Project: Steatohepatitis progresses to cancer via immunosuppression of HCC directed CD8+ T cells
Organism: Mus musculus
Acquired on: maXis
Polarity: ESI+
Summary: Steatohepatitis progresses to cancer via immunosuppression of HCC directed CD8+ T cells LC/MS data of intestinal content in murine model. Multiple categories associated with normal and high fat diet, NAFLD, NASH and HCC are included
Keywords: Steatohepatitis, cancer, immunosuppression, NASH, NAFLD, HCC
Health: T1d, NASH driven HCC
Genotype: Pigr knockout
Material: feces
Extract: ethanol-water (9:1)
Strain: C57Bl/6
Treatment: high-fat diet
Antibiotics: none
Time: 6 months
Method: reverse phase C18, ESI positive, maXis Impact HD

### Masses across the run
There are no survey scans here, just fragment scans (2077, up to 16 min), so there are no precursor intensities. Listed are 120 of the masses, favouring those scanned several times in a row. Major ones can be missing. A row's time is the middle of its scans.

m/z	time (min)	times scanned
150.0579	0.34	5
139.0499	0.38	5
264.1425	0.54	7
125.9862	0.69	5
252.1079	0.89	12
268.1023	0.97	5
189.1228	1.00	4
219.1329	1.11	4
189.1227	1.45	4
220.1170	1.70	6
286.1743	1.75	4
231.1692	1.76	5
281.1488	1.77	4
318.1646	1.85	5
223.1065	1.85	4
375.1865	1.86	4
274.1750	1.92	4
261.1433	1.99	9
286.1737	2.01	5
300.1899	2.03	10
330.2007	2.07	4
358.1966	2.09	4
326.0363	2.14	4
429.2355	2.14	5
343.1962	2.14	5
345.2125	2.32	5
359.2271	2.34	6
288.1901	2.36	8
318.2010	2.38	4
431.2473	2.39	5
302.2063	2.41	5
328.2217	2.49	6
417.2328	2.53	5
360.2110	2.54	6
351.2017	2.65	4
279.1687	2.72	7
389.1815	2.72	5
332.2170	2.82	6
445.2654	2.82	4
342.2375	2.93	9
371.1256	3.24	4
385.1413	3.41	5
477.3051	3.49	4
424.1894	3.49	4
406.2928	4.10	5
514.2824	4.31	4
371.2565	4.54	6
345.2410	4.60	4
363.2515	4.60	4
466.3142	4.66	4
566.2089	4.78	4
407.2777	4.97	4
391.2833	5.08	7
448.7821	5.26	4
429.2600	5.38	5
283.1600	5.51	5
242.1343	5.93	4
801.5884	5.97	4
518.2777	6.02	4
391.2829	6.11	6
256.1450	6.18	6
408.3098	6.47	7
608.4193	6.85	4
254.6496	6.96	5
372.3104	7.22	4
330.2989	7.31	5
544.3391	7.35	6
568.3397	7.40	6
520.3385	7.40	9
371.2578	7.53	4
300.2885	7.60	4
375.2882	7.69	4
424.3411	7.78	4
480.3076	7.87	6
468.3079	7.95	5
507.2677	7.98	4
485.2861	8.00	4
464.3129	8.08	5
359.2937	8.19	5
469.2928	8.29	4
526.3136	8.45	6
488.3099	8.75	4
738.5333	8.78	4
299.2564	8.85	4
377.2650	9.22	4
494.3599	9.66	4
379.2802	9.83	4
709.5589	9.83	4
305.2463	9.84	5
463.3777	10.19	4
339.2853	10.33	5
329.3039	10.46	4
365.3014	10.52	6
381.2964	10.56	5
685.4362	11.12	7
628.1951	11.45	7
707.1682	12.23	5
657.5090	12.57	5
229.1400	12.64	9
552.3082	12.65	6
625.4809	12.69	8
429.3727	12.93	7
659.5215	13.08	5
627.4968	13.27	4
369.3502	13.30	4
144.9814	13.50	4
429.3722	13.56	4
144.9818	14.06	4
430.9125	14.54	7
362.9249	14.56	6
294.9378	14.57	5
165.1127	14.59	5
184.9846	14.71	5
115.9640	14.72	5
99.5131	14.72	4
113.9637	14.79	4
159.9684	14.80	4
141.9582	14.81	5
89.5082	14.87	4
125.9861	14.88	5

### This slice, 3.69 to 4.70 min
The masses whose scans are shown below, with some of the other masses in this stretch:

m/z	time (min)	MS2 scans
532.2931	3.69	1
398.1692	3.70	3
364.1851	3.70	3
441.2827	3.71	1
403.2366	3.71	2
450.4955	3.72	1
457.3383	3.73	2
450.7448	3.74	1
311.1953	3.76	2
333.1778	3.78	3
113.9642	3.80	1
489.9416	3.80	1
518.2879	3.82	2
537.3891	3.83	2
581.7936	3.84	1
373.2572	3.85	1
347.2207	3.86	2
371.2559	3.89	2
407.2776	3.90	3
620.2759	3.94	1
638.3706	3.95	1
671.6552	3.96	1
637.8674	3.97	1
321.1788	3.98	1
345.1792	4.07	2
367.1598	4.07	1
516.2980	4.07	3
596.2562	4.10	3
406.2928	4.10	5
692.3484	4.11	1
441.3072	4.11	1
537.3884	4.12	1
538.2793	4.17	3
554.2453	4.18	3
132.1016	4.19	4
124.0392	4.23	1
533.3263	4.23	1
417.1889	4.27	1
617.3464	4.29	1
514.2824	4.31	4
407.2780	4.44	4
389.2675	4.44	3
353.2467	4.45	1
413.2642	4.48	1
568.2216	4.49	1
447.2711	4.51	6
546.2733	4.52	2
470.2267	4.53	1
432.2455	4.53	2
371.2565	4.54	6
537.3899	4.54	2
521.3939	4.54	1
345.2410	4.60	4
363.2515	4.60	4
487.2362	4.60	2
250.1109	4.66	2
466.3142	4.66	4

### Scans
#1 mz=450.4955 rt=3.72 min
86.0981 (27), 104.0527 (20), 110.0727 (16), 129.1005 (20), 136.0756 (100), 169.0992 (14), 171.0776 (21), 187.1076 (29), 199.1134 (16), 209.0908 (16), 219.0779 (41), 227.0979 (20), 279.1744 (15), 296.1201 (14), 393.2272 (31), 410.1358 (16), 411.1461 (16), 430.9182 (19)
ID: No confident formula. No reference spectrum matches.

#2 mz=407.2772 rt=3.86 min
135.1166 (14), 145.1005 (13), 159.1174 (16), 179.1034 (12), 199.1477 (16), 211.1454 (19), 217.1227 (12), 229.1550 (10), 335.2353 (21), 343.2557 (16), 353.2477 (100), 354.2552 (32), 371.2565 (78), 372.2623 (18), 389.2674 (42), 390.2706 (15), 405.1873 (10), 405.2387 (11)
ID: The ion is C24H39O5+. Likely class: Steroids and steroid derivatives.
Assigned peaks:
  m/z 389.2674 C24H37O4+ loss of H2O
  m/z 371.2565 C24H35O3+ loss of 2 H2O
  m/z 353.2477 C24H33O2+ loss of 3 H2O
  m/z 335.2353 C24H31O+
  m/z 217.1227 C14H17O2+
  m/z 199.1477 C15H19+
  m/z 159.1174 C12H15+
  m/z 145.1005 C11H13+
  m/z 135.1166 C10H15+

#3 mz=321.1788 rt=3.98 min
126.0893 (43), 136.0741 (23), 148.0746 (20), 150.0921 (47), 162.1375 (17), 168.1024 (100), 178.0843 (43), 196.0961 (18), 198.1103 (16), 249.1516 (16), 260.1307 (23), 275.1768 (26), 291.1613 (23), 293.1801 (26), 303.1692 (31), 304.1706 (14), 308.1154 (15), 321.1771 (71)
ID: Ion formula probably C17H25N2O4+. A better scan would help confirm this.

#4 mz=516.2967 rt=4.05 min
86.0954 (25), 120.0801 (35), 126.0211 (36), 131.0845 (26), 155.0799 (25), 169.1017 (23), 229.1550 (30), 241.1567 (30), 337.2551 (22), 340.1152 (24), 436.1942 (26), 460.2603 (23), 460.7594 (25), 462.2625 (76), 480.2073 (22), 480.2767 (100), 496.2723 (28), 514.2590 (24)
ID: [M+H]+ of C26H45NO7S; a weak lead is Taurocholic acid, CC(CCC(=O)NCCS(=O)(=O)O)C1CCC2C3C(O)CC4CC(O)CCC4(C)C3CC(O)C12C or something close to it.
Assigned peaks:
  m/z 480.2767 C26H42NO5S+ loss of 2 H2O
  m/z 241.1567 C17H21O+
  m/z 169.1017 C13H13+
  m/z 131.0845 C10H11+
  m/z 126.0211 C2H8NO3S+
  m/z 120.0801 C8H10N+
  m/z 86.0954 C5H12N+

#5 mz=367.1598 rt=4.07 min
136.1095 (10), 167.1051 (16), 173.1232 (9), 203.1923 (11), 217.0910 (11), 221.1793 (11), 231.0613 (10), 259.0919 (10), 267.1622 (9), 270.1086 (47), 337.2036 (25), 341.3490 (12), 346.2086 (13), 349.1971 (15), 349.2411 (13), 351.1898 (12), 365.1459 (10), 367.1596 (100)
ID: Ion formula probably C19H24N2NaO4+. A better scan would help confirm this.

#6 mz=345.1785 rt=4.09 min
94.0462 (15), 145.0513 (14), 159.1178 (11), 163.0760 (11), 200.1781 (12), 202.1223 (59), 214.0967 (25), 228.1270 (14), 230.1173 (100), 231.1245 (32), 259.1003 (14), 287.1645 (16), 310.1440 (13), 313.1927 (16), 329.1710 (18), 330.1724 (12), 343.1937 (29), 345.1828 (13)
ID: C19H25N2O4+; most likely C19H24N2O4 as [M+H]+. No structure assigned. A better scan would help confirm this.
Assigned peaks:
  m/z 345.1828 precursor
  m/z 310.1440 C19H20NO3+ loss of H2O + NH3
  m/z 287.1645 C18H23O3+ loss of CH2N2O
  m/z 230.1173 C14H16NO2+
  m/z 202.1223 C13H16NO+
  m/z 163.0760 C10H11O2+

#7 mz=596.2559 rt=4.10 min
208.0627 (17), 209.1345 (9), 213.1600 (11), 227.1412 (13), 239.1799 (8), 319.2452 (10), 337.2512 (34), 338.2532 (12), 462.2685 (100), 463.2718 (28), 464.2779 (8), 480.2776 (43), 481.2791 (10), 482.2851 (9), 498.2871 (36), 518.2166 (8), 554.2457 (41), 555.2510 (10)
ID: [M+H]+ of C26H45NO10S2; a weak lead is 3-Sulfocholyltaurine, CC(CCC(=O)NCCS(=O)(=O)O)C1CCC2C3C(O)CC4CC(OS(=O)(=O)O)CCC4(C)C3CC(O)C12C or something close to it.
Assigned peaks:
  m/z 554.2457 C24H44NO9S2+ loss of C2H2O
  m/z 498.2871 C26H44NO6S+ loss of H2O4S
  m/z 337.2512 C24H33O+
  m/z 239.1799 C18H23+
  m/z 227.1412 C16H19O+
  m/z 209.1345 C13H21S+
  m/z 208.0627 C7H14NO4S+
Structure candidates for C26H45NO10S2 [M+H]+, most likely first:
  3-Sulfocholyltaurine, CC(CCC(=O)NCCS(=O)(=O)O)C1CCC2C3C(O)CC4CC(OS(=O)(=O)O)CCC4(C)C3CC(O)C12C, p=19%
  other, p=81%

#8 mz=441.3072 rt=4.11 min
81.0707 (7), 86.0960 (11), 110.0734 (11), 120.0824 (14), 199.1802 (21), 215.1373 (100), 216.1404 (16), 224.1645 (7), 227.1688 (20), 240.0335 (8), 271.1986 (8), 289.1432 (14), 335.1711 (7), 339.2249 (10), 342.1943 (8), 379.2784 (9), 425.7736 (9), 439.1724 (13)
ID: C22H41N4O5+; most likely C22H40N4O5 as [M+H]+. No structure assigned. A better scan would help confirm this.
Assigned peaks:
  m/z 339.2249 C18H31N2O4+
  m/z 271.1986 C14H27N2O3+
  m/z 224.1645 C13H22NO2+
  m/z 215.1373 C10H19N2O3+
  m/z 199.1802 C11H23N2O+
  m/z 86.0960 C5H12N+
  m/z 81.0707 C6H9+
Structure candidates for C22H40N4O5 [M+H]+, most likely first:
  CCC(C)C(NC(=O)C(N)CC(C)C)C(=O)N1CCCC1C(=O)NC(C(=O)O)C(C)C (in silico), p=4%
  CC(C)CC(N)C(=O)NC(CC(C)C)C(=O)N1CCCC1C(=O)NC(C(=O)O)C(C)C (in silico), p=4%
  CCC(C)C(N)C(=O)NC(C(=O)N1CCCC1C(=O)NC(C(=O)O)C(C)C)C(C)CC (in silico), p=3%
  other, p=89%

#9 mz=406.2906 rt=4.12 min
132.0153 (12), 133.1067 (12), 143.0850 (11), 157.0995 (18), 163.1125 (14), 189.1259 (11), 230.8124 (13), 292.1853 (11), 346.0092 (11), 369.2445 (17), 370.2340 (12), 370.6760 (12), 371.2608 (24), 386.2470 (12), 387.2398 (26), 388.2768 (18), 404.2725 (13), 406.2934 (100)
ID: Ion formula probably C24H40NO4+. A better scan would help confirm this.

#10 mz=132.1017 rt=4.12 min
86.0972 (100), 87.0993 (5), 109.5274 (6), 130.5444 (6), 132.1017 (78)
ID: C6H14NO2+; most likely C6H13NO2 as [M+H]+. No structure assigned. Likely class: Carboxylic acids and derivatives.
Assigned peaks:
  m/z 132.1017 precursor
  m/z 86.0972 C5H12N+ loss of CH2O2
Structure candidates for C6H13NO2 [M+H]+, most likely first:
  Leucine, CC(C)CC(N)C(=O)O, p=28%
  Isoleucine, CCC(C)C(N)C(=O)O, p=8%
  other, p=64%

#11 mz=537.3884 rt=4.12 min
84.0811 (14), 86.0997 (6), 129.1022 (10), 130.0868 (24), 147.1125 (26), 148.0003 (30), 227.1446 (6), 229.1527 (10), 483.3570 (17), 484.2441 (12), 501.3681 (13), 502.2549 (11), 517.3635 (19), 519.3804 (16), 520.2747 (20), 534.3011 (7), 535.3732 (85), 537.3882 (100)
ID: The ion is C30H53N2O6+.
Assigned peaks:
  m/z 537.3882 precursor
  m/z 519.3804 C30H51N2O5+ loss of H2O
  m/z 501.3681 C30H49N2O4+ loss of 2 H2O
  m/z 483.3570 C30H47N2O3+ loss of 3 H2O
  m/z 229.1527 C11H21N2O3+
  m/z 147.1125 C6H15N2O2+
  m/z 130.0868 C6H12NO2+
  m/z 129.1022 C6H13N2O+
  m/z 84.0811 C5H10N+

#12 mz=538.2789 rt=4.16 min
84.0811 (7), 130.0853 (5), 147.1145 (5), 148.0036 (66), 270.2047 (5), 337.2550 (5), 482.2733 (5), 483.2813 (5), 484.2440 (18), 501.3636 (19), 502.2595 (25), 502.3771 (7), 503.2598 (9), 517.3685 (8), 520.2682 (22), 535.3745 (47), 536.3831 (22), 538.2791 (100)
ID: C26H45NNaO7S+; most likely C26H45NO7S as [M+Na]+. No structure assigned. Likely class: Steroids and steroid derivatives.
Assigned peaks:
  m/z 538.2791 precursor
  m/z 520.2682 C26H43NNaO6S+ loss of H2O
  m/z 130.0853 C6H12NO2+
  m/z 84.0811 C5H10N+

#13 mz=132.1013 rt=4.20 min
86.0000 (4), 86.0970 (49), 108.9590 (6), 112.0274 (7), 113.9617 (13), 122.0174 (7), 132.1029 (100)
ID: [M+H]+ of C6H13NO2; a weak lead is Leucine, CC(C)CC(N)C(=O)O or something close to it. A better scan would help confirm this.
Assigned peaks:
  m/z 132.1029 precursor
  m/z 86.0970 C5H12N+ loss of CH2O2

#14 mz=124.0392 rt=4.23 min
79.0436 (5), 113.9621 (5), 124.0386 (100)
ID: The ion is C6H6NO2+. A better scan would help confirm this.

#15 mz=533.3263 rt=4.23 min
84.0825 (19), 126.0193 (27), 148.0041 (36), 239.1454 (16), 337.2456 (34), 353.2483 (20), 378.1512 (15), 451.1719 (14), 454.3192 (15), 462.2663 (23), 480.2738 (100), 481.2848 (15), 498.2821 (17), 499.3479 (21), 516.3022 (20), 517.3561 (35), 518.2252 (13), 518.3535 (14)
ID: Comes out with scan 12, and together they fit one molecule, C26H45NO7S, as [M+Na]+ there and [M+NH4]+ here. [M+NH4]+ of C26H45NO7S; a weak lead is Taurocholic acid, CC(CCC(=O)NCCS(=O)(=O)O)C1CCC2C3C(O)CC4CC(O)CCC4(C)C3CC(O)C12C or something close to it.
Assigned peaks:
  m/z 480.2738 C26H42NO5S+ loss of 2 H2O + NH3
  m/z 462.2663 C26H40NO4S+
  m/z 337.2456 C19H33N2O3+
  m/z 239.1454 C14H23OS+
  m/z 126.0193 C5H4NO3+

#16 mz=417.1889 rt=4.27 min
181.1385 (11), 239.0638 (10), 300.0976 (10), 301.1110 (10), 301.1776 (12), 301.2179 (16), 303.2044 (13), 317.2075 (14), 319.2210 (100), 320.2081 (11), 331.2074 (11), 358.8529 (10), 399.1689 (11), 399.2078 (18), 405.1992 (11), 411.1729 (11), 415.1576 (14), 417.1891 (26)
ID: Ion formula probably C20H33O7S+. A better scan would help confirm this. Some main peaks are unassigned, so the spectrum may be mixed.

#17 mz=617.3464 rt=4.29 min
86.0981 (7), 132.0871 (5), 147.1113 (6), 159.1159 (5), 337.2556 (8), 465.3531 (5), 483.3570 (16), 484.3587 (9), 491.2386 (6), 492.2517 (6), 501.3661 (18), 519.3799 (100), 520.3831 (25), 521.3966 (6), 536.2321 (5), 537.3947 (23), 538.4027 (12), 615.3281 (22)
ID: Ion formula probably C30H53N2O9S+. A better scan would help confirm this.
Assigned peaks:
  m/z 521.3966 C30H53N2O5+ loss of O4S
  m/z 519.3799 C30H51N2O5+ loss of H2O4S
  m/z 491.2386 C22H39N2O8S+
  m/z 484.3587 C27H50NO6+
  m/z 483.3570 C27H51N2O3S+
  m/z 159.1159 C12H15+
  m/z 147.1113 C6H15N2O2+

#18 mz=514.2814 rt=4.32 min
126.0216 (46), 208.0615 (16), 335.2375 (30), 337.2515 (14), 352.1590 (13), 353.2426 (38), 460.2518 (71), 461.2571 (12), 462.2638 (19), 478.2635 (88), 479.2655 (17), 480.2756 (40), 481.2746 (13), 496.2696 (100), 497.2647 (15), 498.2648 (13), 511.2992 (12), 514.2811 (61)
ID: C26H44NO7S+; most likely C26H43NO7S as [M+H]+. No structure assigned.
Assigned peaks:
  m/z 514.2811 precursor
  m/z 496.2696 C26H42NO6S+ loss of H2O
  m/z 478.2635 C26H40NO5S+ loss of 2 H2O
  m/z 460.2518 C26H38NO4S+ loss of 3 H2O
  m/z 352.1590 C18H26NO4S+
  m/z 337.2515 C24H33O+
  m/z 126.0216 C2H8NO3S+
Structure candidates for C26H43NO7S [M+H]+, most likely first:
  7-oxo-taurodeoxycholate, CC(CCC(=O)NCCS(=O)(=O)O)C1CCC2C3C(=O)CC4CC(O)CCC4(C)C3CC(O)C12C, p=38%
  other, p=62%

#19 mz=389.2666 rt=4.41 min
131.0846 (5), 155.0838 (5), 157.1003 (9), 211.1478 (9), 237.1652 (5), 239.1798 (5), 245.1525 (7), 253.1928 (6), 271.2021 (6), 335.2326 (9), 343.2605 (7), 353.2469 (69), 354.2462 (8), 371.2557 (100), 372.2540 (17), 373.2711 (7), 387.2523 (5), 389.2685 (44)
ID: The ion is C24H37O4+.
Assigned peaks:
  m/z 389.2685 precursor
  m/z 371.2557 C24H35O3+ loss of H2O
  m/z 353.2469 C24H33O2+ loss of 2 H2O
  m/z 343.2605 C23H35O2+ loss of CH2O2
  m/z 253.1928 C19H25+
  m/z 245.1525 C16H21O2+
  m/z 239.1798 C18H23+
  m/z 211.1478 C16H19+
  m/z 157.1003 C12H13+
  m/z 155.0838 C12H11+
  m/z 131.0846 C10H11+

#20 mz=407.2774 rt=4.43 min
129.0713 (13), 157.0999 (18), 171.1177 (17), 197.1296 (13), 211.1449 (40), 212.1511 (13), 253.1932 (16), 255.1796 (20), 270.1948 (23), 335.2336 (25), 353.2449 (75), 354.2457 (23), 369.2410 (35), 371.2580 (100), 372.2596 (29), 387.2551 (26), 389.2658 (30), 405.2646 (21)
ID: C24H39O5+; most likely C24H38O5 as [M+H]+. No structure assigned.
Assigned peaks:
  m/z 389.2658 C24H37O4+ loss of H2O
  m/z 371.2580 C24H35O3+ loss of 2 H2O
  m/z 353.2449 C24H33O2+ loss of 3 H2O
  m/z 335.2336 C24H31O+
  m/z 171.1177 C13H15+
  m/z 157.0999 C12H13+
Structure candidates for C24H38O5 [M+H]+, most likely first:
  3-Dehydrocholic acid, CC(CCC(=O)O)C1CCC2C3C(O)CC4CC(=O)CCC4(C)C3CC(O)C12C, p=23%
  other, p=77%

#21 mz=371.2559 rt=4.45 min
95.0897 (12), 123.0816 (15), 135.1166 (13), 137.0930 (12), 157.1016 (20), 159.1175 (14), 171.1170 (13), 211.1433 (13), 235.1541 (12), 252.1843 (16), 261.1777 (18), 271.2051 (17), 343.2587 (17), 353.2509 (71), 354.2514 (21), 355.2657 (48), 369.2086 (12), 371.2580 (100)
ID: The ion is C24H35O3+. A better scan would help confirm this.

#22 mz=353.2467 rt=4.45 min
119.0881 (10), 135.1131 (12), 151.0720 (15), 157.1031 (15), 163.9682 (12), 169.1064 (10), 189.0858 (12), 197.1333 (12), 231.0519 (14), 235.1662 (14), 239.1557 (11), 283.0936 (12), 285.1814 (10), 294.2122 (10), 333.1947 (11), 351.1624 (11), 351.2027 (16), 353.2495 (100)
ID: Ion formula probably C24H33O2+. A better scan would help confirm this. Some main peaks are unassigned, so the spectrum may be mixed.

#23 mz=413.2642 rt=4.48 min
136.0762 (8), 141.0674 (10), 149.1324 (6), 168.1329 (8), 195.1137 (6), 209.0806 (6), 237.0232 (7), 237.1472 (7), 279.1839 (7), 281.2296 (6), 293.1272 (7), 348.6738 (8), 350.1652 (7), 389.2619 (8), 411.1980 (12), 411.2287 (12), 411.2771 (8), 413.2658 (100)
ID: The ion is C24H38NaO4+. This ion alone may not settle the call.

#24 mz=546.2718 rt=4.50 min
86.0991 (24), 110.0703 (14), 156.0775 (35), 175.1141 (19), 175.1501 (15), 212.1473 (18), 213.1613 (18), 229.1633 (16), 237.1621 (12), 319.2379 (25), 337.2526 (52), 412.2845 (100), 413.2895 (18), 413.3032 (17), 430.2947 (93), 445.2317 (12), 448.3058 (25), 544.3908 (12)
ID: C26H44NO9S+; most likely C26H43NO9S as [M+H]+. No structure assigned.
Assigned peaks:
  m/z 448.3058 C26H42NO5+ loss of H2O4S
  m/z 430.2947 C23H44NO4S+
  m/z 412.2845 C23H42NO3S+
  m/z 237.1621 C18H21+
  m/z 229.1633 C13H25OS+
  m/z 213.1613 C16H21+
  m/z 212.1473 C12H22NS+
  m/z 175.1501 C10H23S+
  m/z 175.1141 C9H19OS+
Structure candidates for C26H43NO9S [M+H]+, most likely first:
  CC(CCC(=O)NCC(=O)O)C1CCC2C3C(OS(=O)(=O)O)CC4CC(O)CCC4(C)C3CC(O)C12C, p=20%
  CC(CCC(=O)NCC(=O)O)C1CCC2C3C(O)CC4CC(OS(=O)(=O)O)CCC4(C)C3CC(O)C12C, p=7%
  Cholane glycine derivative, CC(CCC(=O)NCC(=O)O)C1CCC2C3C(O)CC4CC(O)CCC4(C)C3CC(OS(=O)(=O)O)C12C, p=5%
  other, p=68%

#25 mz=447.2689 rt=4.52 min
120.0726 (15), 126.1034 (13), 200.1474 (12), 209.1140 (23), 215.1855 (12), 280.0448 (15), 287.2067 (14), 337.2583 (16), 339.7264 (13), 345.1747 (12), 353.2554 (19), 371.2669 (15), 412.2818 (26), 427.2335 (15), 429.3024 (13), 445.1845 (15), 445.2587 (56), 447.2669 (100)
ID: Ion formula probably C24H40NaO6+. A better scan would help confirm this.

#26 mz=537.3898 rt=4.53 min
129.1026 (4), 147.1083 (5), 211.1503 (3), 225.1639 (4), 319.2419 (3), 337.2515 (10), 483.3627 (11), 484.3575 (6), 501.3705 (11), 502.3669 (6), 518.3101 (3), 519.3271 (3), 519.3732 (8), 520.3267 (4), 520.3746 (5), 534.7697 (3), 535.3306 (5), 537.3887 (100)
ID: C30H53N2O6+; most likely C30H52N2O6 as [M+H]+. No structure assigned.

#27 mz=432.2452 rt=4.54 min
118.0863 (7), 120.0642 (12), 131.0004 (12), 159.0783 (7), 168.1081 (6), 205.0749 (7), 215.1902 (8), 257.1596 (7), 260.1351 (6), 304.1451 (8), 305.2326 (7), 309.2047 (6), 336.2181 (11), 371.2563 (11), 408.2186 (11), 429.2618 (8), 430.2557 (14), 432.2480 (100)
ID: Ion formula probably C21H35N3NaO5+. A better scan would help confirm this.
Assigned peaks:
  m/z 432.2480 precursor
  m/z 336.2181 C19H30NO4+ loss of C2H5N2NaO
  m/z 305.2326 C16H33O5+
  m/z 260.1351 C12H19N3NaO2+
  m/z 205.0749 C14H9N2+
  m/z 159.0783 C9H12NaO+
  m/z 120.0642 C4H10NO3+
  m/z 118.0863 C5H12NO2+

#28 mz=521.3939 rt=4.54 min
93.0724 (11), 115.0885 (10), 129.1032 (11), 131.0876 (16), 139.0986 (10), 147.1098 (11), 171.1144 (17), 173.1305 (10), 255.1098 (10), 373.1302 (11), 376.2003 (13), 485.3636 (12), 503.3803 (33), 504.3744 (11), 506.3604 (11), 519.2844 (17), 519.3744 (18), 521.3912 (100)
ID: Ion formula probably C30H53N2O5+.

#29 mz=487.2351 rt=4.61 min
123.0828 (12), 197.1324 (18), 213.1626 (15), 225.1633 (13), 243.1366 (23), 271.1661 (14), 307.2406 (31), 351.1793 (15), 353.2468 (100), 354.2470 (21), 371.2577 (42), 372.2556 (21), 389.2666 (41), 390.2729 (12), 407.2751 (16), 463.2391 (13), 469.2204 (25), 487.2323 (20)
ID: C24H39O8S+; most likely C24H38O8S as [M+H]+. No structure assigned. Likely class: Steroids and steroid derivatives.
Assigned peaks:
  m/z 487.2323 precursor
  m/z 469.2204 C24H37O7S+ loss of H2O
  m/z 407.2751 C24H39O5+ loss of SO3
  m/z 389.2666 C24H37O4+ loss of H2O4S
  m/z 371.2577 C21H39O3S+
  m/z 353.2468 C21H37O2S+
  m/z 307.2406 C23H31+
  m/z 243.1366 C16H19O2+
  m/z 225.1633 C17H21+
  m/z 213.1626 C16H21+
  m/z 197.1324 C15H17+

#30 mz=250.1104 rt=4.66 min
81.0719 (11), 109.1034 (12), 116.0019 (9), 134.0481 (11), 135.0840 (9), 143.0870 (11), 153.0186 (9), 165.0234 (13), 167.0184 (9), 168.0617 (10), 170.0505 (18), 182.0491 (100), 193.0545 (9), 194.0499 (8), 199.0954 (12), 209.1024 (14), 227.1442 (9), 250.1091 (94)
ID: Tentatively N-(3-methylbut-2-enyl)-2-methylsulfanyl-7H-purin-6-amine, CSc1nc(NCC=C(C)C)c2[nH]cnc2n1 (C11H15N5S, [M+H]+). A better scan would help confirm this.
Assigned peaks:
  m/z 250.1091 precursor
  m/z 194.0499 C7H8N5S+ loss of C4H8
  m/z 193.0545 C8H9N4S+ loss of C3H7N
  m/z 182.0491 C6H8N5S+ loss of C5H8
  m/z 170.0505 C5H8N5S+ loss of C6H8
  m/z 165.0234 C6H5N4S+ loss of C5H11N
Structure candidates for C11H15N5S [M+H]+, most likely first:
  N-(3-methylbut-2-enyl)-2-methylsulfanyl-7H-purin-6-amine, CSc1nc(NCC=C(C)C)c2[nH]cnc2n1, p=52%
  other, p=48%

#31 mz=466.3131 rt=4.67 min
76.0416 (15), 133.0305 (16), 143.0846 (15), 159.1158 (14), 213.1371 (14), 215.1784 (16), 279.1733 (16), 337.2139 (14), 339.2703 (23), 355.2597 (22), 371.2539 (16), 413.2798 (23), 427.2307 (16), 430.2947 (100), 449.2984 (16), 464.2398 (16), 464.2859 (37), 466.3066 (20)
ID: The ion is C26H44NO6+. A better scan would help confirm this.

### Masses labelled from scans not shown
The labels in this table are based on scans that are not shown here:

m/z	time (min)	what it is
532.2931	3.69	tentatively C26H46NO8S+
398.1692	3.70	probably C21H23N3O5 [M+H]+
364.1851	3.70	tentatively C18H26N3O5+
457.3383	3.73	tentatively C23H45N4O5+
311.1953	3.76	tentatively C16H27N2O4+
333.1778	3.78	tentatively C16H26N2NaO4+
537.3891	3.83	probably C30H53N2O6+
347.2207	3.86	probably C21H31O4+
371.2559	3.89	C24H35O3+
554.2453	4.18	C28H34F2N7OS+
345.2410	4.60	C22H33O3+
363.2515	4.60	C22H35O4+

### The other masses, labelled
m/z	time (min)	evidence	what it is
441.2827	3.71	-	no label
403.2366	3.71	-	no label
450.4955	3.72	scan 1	no label
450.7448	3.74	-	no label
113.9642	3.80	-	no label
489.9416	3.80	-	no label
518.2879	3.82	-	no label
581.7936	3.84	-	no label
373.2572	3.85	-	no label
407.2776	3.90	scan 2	C24H39O5+
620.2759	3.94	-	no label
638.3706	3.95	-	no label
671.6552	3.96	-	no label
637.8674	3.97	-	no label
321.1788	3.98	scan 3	tentatively C17H25N2O4+
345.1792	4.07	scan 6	probably C19H24N2O4 [M+H]+
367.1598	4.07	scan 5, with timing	probably [M+Na]+ of the molecule that gives 345.1792 (C19H24N2O4)
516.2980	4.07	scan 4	tentatively Taurocholic acid or an isomer, C26H45NO7S [M+H]+
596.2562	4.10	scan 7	tentatively 3-Sulfocholyltaurine or an isomer, C26H45NO10S2 [M+H]+
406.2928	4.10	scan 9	tentatively C24H40NO4+
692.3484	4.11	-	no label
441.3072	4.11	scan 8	probably C22H40N4O5 [M+H]+
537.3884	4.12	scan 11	C30H53N2O6+
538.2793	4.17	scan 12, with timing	probably [M+Na]+ of the molecule that gives 533.3263 (tentatively Taurocholic acid or an isomer)
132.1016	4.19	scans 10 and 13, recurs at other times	tentatively Leucine or an isomer, C6H13NO2 [M+H]+ (perhaps background, or a peak's tail)
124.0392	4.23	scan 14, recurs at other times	probably C6H6NO2+ (perhaps background, or a peak's tail)
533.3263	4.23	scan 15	tentatively Taurocholic acid or an isomer, C26H45NO7S [M+NH4]+
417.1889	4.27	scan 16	tentatively C20H33O7S+ (the spectrum may be mixed)
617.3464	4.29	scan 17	tentatively C30H53N2O9S+
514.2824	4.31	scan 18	probably C26H43NO7S [M+H]+
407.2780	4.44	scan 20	probably C24H38O5 [M+H]+
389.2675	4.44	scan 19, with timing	probably [M+H-H2O]+ of the molecule that gives 407.2780 (C24H38O5)
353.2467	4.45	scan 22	tentatively C24H33O2+ (the spectrum may be mixed)
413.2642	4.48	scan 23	probably C24H38NaO4+
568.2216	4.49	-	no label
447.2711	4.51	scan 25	tentatively C24H40NaO6+
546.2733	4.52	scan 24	probably C26H43NO9S [M+H]+
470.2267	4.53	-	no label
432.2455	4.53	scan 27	tentatively C21H35N3NaO5+
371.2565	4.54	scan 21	probably C24H35O3+
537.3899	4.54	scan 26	probably C30H52N2O6 [M+H]+
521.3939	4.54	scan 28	tentatively C30H53N2O5+
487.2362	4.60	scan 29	probably C24H38O8S [M+H]+
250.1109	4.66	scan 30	tentatively N-(3-methylbut-2-enyl)-2-methylsulfanyl-7H-purin-6-amine, C11H15N5S [M+H]+
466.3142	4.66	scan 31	probably C26H44NO6+

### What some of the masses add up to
- At 4.07 min, 2 masses probably come from one molecule, C19H24N2O4: 345.1792 [M+H]+ and 367.1598 [M+Na]+.
- At 4.23 min, 2 masses probably come from one molecule, tentatively Taurocholic acid or an isomer (C26H45NO7S): 533.3263 [M+NH4]+ and 538.2793 [M+Na]+.
- At 4.44 min, 2 masses probably come from one molecule, C24H38O5: 407.2780 [M+H]+ and 389.2675 [M+H-H2O]+.